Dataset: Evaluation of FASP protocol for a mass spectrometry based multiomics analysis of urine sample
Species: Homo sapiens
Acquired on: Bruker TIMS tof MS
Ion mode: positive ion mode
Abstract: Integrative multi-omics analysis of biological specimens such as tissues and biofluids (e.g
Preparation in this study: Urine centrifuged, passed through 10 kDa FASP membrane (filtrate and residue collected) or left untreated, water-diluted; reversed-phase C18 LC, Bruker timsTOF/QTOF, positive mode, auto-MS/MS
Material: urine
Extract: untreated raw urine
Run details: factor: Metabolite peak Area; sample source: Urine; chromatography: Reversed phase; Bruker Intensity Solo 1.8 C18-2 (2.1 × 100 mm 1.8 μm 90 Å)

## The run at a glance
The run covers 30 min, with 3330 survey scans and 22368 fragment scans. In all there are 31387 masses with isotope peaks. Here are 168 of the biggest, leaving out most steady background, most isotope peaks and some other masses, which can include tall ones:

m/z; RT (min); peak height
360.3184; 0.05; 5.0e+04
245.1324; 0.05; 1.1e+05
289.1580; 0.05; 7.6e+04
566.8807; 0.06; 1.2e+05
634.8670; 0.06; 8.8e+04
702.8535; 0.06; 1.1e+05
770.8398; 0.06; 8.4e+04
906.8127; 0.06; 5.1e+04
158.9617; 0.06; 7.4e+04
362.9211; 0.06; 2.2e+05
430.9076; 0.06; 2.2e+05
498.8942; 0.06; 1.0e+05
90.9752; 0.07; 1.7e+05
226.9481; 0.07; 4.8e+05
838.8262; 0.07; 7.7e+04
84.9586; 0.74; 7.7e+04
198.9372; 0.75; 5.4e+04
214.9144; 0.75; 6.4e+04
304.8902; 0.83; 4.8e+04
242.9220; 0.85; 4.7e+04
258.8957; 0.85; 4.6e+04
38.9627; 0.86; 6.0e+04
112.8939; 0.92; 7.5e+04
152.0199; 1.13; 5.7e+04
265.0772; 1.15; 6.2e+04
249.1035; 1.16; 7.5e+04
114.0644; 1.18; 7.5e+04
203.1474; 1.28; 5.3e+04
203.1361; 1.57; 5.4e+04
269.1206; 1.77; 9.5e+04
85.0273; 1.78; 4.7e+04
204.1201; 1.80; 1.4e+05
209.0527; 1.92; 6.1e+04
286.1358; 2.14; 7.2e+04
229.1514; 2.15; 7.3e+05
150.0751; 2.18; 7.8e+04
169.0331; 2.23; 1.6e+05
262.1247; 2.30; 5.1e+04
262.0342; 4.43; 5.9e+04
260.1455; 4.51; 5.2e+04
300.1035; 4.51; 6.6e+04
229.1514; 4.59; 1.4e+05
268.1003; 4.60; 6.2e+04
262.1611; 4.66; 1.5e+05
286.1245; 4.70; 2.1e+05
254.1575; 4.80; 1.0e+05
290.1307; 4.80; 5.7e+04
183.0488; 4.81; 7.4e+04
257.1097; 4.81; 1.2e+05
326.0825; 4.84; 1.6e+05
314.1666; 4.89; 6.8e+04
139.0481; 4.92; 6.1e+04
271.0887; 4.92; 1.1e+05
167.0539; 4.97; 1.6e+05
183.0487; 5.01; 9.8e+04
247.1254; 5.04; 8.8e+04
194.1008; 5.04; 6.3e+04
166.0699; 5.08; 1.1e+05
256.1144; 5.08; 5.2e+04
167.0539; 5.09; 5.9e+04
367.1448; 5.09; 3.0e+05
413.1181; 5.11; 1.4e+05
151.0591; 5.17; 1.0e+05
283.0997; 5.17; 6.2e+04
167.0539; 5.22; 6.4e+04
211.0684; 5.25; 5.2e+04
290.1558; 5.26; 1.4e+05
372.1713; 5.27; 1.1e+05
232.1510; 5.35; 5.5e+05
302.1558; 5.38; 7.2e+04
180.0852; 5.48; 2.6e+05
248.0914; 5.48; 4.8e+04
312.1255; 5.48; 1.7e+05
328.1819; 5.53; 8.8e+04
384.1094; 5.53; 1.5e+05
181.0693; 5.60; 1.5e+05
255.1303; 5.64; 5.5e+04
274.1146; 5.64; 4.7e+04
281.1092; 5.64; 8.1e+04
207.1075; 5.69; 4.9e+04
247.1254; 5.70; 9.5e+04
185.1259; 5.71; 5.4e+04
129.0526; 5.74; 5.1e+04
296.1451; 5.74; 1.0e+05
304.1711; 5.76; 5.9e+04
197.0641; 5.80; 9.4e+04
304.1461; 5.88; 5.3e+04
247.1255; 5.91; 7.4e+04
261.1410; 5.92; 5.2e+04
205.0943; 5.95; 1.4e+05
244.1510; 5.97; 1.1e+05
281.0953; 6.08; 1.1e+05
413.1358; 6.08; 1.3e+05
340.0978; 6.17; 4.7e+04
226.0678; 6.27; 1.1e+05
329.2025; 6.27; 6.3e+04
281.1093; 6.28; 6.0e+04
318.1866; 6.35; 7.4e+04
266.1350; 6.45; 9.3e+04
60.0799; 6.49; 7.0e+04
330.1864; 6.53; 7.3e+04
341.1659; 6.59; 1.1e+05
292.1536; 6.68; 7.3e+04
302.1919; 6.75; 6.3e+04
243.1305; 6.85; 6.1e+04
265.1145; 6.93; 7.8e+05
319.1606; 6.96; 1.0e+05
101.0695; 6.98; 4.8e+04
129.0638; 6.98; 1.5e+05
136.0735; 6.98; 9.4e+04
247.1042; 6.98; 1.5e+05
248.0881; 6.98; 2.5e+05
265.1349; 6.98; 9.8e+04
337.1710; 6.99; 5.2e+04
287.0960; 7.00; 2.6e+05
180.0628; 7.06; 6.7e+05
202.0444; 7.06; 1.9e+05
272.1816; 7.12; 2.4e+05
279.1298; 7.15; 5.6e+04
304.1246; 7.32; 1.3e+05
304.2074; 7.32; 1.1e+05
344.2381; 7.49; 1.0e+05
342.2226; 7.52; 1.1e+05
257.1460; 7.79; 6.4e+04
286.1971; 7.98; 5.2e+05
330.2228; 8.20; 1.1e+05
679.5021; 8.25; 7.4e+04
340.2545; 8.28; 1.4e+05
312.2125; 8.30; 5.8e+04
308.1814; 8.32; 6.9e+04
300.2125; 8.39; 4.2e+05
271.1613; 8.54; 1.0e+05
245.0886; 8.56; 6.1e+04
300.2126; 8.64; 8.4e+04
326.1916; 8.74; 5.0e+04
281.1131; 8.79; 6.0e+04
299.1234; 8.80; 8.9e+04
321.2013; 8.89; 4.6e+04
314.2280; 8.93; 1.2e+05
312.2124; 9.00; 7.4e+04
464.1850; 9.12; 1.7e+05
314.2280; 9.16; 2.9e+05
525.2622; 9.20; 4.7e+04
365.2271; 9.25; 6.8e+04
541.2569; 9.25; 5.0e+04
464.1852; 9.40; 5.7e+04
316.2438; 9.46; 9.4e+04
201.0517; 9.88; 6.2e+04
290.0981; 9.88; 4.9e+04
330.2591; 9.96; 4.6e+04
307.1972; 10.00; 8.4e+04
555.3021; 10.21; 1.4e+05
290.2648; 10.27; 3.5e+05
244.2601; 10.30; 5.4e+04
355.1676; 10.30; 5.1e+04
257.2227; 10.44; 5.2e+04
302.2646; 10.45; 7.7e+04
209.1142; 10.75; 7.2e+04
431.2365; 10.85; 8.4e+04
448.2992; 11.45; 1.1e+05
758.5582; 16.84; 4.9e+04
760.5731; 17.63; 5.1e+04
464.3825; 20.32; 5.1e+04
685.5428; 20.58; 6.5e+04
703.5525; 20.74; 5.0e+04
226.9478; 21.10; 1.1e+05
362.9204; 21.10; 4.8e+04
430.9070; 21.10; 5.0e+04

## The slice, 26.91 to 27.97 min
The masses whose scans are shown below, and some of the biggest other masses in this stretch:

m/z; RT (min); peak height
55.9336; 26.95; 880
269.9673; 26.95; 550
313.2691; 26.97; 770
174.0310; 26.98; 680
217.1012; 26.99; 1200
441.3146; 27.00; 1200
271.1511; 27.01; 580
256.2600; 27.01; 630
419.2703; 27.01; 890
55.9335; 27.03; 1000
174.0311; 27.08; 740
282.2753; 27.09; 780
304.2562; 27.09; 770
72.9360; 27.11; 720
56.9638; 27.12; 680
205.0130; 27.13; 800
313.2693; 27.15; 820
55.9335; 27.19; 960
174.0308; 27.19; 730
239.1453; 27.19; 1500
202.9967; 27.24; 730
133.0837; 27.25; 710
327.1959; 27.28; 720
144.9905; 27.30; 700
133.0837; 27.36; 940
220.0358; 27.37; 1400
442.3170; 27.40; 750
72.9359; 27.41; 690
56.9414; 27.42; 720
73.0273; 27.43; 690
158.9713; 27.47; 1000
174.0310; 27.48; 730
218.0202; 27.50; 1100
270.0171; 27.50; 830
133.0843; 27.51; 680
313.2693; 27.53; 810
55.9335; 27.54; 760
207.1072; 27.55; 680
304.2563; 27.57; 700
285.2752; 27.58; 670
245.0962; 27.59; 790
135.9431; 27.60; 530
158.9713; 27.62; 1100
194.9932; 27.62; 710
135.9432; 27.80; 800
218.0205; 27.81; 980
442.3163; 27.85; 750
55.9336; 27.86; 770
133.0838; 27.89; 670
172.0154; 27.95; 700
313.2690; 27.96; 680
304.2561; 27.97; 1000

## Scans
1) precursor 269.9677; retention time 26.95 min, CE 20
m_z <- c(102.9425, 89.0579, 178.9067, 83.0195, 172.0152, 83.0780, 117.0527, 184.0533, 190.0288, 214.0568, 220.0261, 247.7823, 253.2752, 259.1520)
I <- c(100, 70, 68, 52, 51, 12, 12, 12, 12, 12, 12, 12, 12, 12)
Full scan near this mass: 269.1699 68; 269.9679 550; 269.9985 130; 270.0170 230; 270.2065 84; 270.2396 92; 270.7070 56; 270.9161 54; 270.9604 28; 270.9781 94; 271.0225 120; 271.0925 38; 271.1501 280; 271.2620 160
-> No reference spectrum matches. No confident formula. Precursor loses C3H9NO2 to 178.9067. The spectrum may be mixed.

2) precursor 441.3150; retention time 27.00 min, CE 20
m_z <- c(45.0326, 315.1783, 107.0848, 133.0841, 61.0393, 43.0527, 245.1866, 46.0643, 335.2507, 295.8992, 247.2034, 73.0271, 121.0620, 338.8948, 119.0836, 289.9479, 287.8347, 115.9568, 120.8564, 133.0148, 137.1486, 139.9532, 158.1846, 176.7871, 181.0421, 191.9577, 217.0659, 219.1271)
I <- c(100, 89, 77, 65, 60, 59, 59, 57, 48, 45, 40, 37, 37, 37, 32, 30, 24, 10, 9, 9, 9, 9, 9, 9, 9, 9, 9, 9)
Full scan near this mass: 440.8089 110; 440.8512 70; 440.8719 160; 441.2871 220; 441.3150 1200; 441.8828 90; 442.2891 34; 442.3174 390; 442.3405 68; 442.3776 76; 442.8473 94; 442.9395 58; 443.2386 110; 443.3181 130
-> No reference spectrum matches. No confident formula. Fragments with one fitting formula: 73.0271 C3H5O2+, 46.0643 C2H8N+, 45.0326 C2H5O+, 43.0527 C3H7+.

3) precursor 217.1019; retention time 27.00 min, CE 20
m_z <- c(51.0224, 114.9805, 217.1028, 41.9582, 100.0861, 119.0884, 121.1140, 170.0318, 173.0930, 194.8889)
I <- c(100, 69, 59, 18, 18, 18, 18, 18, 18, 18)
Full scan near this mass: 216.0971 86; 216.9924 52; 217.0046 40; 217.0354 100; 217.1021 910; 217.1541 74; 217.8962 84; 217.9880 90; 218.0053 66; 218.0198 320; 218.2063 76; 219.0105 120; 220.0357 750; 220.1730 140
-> Likely inorganic or metal-containing ion. This scan alone may not settle the call. (p = 0.78)

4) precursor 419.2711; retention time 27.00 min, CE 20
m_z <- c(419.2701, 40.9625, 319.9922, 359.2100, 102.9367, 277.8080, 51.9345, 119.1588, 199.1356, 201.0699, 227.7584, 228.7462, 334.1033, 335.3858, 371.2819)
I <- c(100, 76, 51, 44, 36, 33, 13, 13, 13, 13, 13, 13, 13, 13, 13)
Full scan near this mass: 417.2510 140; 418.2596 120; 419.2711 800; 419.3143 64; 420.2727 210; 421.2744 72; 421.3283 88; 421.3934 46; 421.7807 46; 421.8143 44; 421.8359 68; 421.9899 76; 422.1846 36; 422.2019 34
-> Tentative composition C23H40NaO5+. Another ion of the same compound would help confirm this. Some main peaks are unassigned, so the spectrum may be mixed.

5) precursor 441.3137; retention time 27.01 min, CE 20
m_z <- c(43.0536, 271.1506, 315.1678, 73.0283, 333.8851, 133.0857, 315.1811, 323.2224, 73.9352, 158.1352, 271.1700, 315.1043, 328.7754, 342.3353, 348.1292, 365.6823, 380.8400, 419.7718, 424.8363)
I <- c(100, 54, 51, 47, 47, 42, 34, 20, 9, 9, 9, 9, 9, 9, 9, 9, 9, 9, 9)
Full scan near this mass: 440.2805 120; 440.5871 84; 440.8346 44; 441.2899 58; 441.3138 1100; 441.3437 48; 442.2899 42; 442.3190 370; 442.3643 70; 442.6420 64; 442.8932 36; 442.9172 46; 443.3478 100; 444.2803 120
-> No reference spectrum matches. No confident formula. Fragments with one fitting formula: 73.0283 C3H5O2+, 43.0536 C3H7+.

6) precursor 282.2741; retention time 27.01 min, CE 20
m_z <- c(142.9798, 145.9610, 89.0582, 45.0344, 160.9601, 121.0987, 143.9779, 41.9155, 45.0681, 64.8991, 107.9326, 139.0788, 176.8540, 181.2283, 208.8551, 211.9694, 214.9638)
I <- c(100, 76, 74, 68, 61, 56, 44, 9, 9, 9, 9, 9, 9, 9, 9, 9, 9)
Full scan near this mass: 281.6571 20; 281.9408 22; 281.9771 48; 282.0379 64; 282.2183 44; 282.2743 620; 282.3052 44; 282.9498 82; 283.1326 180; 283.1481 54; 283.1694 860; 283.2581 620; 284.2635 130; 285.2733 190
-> Tentative composition C18H36NO+. This scan alone may not settle the call. Some main peaks are unassigned, so the spectrum may be mixed.

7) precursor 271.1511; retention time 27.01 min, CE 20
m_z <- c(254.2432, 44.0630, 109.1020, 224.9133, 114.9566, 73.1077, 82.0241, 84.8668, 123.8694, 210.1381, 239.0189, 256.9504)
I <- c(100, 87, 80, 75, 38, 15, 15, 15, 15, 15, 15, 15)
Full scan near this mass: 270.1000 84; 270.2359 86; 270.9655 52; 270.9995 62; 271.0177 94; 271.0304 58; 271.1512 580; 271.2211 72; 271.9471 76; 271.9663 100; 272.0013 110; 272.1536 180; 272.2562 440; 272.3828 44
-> Tentative composition C14H23O5+. Possibly formed in the source. Some main peaks are unassigned, so the spectrum may be mixed.

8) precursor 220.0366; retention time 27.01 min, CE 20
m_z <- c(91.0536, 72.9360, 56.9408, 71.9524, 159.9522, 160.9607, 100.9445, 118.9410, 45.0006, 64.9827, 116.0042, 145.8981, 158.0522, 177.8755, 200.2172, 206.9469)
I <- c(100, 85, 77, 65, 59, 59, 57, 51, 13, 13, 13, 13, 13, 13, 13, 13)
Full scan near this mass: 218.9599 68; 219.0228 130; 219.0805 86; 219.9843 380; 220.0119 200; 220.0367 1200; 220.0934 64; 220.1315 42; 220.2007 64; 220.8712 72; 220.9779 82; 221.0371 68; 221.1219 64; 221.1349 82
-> Likely inorganic or metal-containing ion. (p = 0.65)

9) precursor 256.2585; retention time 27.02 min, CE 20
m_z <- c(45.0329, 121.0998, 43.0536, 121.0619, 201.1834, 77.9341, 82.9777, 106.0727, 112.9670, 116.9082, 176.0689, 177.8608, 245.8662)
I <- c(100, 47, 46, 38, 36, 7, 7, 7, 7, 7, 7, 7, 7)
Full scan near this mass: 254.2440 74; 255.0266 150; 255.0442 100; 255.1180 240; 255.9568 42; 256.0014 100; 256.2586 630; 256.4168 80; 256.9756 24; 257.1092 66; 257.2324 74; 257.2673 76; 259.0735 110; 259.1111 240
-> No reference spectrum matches. No confident formula. Fragments with one fitting formula: 45.0329 C2H5O+, 43.0536 C3H7+.

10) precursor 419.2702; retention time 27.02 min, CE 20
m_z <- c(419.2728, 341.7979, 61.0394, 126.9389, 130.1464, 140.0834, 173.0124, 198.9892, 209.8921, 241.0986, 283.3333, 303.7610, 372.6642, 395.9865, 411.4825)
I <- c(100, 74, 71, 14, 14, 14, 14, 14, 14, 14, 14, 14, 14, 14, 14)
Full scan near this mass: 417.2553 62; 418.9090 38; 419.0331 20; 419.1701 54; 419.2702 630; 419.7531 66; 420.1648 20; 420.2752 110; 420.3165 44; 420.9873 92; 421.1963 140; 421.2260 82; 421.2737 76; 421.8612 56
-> Tentative composition C23H40NaO5+. Another ion of the same compound would help confirm this. Some main peaks are unassigned, so the spectrum may be mixed.

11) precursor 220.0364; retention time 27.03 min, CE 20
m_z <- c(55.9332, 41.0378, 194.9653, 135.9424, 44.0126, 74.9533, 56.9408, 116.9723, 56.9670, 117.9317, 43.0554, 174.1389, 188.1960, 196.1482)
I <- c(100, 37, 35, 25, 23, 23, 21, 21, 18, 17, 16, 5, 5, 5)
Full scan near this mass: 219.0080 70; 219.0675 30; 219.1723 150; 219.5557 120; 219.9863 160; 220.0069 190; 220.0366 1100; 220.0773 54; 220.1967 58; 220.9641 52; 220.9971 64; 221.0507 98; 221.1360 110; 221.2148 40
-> Likely inorganic or metal-containing ion. (p = 0.65)

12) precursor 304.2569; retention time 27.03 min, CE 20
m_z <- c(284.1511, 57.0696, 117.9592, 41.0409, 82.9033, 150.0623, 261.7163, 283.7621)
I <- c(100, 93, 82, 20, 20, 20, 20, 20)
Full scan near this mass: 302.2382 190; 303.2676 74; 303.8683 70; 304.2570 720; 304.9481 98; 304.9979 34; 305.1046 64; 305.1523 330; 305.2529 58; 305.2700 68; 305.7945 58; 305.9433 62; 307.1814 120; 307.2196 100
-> Tentative composition C18H35NNaO+. Another ion of the same compound would help confirm this. Some main peaks are unassigned, so the spectrum may be mixed.

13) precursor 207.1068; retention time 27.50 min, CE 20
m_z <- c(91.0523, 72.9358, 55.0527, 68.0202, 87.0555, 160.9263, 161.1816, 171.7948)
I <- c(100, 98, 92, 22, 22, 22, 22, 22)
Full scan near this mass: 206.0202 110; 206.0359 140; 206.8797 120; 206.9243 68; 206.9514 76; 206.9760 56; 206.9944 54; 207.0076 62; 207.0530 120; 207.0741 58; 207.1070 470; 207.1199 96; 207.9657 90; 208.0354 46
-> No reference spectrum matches. No confident formula. Fragments with one fitting formula: 87.0555 C3H7N2O+, 55.0527 C4H7+. The spectrum may be mixed.

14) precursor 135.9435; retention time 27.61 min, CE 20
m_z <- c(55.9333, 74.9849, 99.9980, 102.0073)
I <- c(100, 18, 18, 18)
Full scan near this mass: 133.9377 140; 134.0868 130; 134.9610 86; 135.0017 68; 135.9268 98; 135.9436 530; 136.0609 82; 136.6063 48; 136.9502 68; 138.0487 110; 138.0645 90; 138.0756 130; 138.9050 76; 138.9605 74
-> Likely inorganic or metal-containing ion. (p = 0.65)

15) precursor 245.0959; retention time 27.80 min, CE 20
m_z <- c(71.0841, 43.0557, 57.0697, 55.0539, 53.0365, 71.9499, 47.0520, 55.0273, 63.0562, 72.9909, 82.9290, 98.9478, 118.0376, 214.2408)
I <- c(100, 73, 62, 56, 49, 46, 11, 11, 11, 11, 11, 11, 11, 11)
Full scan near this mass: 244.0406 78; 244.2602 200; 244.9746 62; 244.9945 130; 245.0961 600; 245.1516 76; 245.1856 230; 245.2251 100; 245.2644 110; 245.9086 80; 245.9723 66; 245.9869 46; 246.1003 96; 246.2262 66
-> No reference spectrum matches. Ranked ion formulas (unconfirmed): C6H17N2O8+, score 0.15; C10H17N2O3S+, score 0.08. Fragments with one fitting formula: 72.9909 C2HO3+, 71.0841 C5H11+, 57.0697 C4H9+, 55.0539 C4H7+, 55.0273 C2H3N2+, 43.0557 C3H7+. The spectrum may be mixed.

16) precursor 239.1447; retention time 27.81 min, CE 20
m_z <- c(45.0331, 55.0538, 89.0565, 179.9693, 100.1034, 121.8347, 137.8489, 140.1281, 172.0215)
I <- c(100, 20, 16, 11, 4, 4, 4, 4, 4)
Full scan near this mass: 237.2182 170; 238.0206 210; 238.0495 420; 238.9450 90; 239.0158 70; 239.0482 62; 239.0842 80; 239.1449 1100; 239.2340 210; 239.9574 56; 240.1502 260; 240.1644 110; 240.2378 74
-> Tentatively pentaethylene glycol, OCCOCCOCCOCCOCCO (C10H22O6, [M+H]+). This scan alone may not settle the call. (p = 0.58).
Possible structures for C10H22O6 [M+H]+ (probability):
  pentaethylene glycol, OCCOCCOCCOCCOCCO: 58%
  something else: 42%
Assigned peaks:
  55.0538 C4H7+
  45.0331 C2H5O+

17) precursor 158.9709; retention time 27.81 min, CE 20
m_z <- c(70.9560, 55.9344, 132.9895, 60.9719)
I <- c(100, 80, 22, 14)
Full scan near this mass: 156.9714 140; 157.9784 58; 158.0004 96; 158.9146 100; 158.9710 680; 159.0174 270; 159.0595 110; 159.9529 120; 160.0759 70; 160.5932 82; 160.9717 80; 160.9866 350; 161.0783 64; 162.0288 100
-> Likely inorganic or metal-containing ion. (p = 0.65)

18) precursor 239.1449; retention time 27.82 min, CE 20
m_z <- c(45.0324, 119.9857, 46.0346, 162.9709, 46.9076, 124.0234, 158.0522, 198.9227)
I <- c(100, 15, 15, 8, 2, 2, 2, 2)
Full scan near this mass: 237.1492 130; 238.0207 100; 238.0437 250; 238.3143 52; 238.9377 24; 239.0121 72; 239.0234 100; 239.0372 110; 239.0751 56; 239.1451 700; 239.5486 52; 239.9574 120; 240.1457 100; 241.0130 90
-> Tentatively pentaethylene glycol, OCCOCCOCCOCCOCCO (C10H22O6, [M+H]+). This scan alone may not settle the call. (p = 0.58).
Possible structures for C10H22O6 [M+H]+ (probability):
  pentaethylene glycol, OCCOCCOCCOCCOCCO: 58%
  something else: 42%
Assigned peaks:
  45.0324 C2H5O+

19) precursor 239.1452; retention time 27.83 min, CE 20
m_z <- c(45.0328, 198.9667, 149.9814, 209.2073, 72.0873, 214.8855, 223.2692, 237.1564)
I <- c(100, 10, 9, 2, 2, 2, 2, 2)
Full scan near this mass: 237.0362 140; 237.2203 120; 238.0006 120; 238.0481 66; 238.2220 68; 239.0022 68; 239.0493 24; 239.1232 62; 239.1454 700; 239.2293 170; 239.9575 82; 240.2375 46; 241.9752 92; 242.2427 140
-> Tentatively pentaethylene glycol, OCCOCCOCCOCCOCCO (C10H22O6, [M+H]+). This scan alone may not settle the call. (p = 0.59).
Possible structures for C10H22O6 [M+H]+ (probability):
  pentaethylene glycol, OCCOCCOCCOCCOCCO: 59%
  something else: 41%
Assigned peaks:
  45.0328 C2H5O+

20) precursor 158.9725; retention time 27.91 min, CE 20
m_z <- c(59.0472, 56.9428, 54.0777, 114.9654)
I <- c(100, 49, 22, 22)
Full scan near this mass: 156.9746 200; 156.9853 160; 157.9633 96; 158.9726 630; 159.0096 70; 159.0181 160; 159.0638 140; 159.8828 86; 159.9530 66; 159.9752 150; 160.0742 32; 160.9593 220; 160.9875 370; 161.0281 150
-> Likely inorganic or metal-containing ion. This scan alone may not settle the call. (p = 0.78)

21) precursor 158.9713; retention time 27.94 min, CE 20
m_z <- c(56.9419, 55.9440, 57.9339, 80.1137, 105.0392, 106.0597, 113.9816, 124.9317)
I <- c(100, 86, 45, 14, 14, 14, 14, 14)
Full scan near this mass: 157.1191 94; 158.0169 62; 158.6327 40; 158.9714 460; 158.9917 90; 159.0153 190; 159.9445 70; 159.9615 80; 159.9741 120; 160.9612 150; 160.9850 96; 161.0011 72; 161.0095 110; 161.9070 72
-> Likely inorganic or metal-containing ion. (p = 0.65)

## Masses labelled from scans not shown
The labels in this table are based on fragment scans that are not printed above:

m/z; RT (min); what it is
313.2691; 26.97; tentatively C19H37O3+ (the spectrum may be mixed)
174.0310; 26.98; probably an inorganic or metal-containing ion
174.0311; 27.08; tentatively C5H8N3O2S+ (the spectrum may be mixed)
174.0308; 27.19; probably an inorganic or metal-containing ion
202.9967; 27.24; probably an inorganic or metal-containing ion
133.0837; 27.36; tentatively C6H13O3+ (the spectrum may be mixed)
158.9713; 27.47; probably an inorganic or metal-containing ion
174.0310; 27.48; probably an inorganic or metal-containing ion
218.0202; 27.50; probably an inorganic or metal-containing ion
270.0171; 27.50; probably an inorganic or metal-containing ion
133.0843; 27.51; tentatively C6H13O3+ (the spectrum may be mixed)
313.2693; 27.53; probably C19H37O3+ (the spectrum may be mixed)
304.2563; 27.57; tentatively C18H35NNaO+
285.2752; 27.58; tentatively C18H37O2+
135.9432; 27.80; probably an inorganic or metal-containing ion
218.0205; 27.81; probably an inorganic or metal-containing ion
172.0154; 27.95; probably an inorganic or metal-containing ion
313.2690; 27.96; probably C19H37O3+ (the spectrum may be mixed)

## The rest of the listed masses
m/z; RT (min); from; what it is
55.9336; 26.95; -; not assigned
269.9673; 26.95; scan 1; not assigned
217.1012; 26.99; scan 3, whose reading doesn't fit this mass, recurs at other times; not assigned (perhaps background, or a peak's tail)
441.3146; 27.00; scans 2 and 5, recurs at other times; not assigned (perhaps background, or a peak's tail)
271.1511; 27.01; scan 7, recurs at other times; tentatively C14H23O5+ (the spectrum may be mixed) (perhaps background, or a peak's tail)
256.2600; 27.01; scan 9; not assigned
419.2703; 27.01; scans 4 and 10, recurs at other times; tentatively C23H40NaO5+ (the spectrum may be mixed) (perhaps background, or a peak's tail)
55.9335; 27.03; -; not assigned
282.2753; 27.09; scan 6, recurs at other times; tentatively C18H36NO+ (the spectrum may be mixed) (perhaps background, or a peak's tail)
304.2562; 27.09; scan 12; tentatively C18H35NNaO+ (the spectrum may be mixed)
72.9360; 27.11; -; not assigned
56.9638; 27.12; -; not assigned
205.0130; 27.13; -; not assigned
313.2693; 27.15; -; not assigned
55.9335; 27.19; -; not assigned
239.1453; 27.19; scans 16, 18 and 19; tentatively pentaethylene glycol, C10H22O6 [M+H]+, usually a lab contaminant
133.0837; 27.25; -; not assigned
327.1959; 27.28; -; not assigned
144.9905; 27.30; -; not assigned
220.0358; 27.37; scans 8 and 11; probably an inorganic or metal-containing ion
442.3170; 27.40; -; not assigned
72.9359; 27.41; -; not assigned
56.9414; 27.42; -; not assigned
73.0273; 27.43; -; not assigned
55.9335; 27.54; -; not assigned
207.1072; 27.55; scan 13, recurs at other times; not assigned (perhaps background, or a peak's tail)
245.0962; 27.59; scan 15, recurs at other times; not assigned (perhaps background, or a peak's tail)
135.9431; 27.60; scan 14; probably an inorganic or metal-containing ion
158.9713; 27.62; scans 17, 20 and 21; probably an inorganic or metal-containing ion
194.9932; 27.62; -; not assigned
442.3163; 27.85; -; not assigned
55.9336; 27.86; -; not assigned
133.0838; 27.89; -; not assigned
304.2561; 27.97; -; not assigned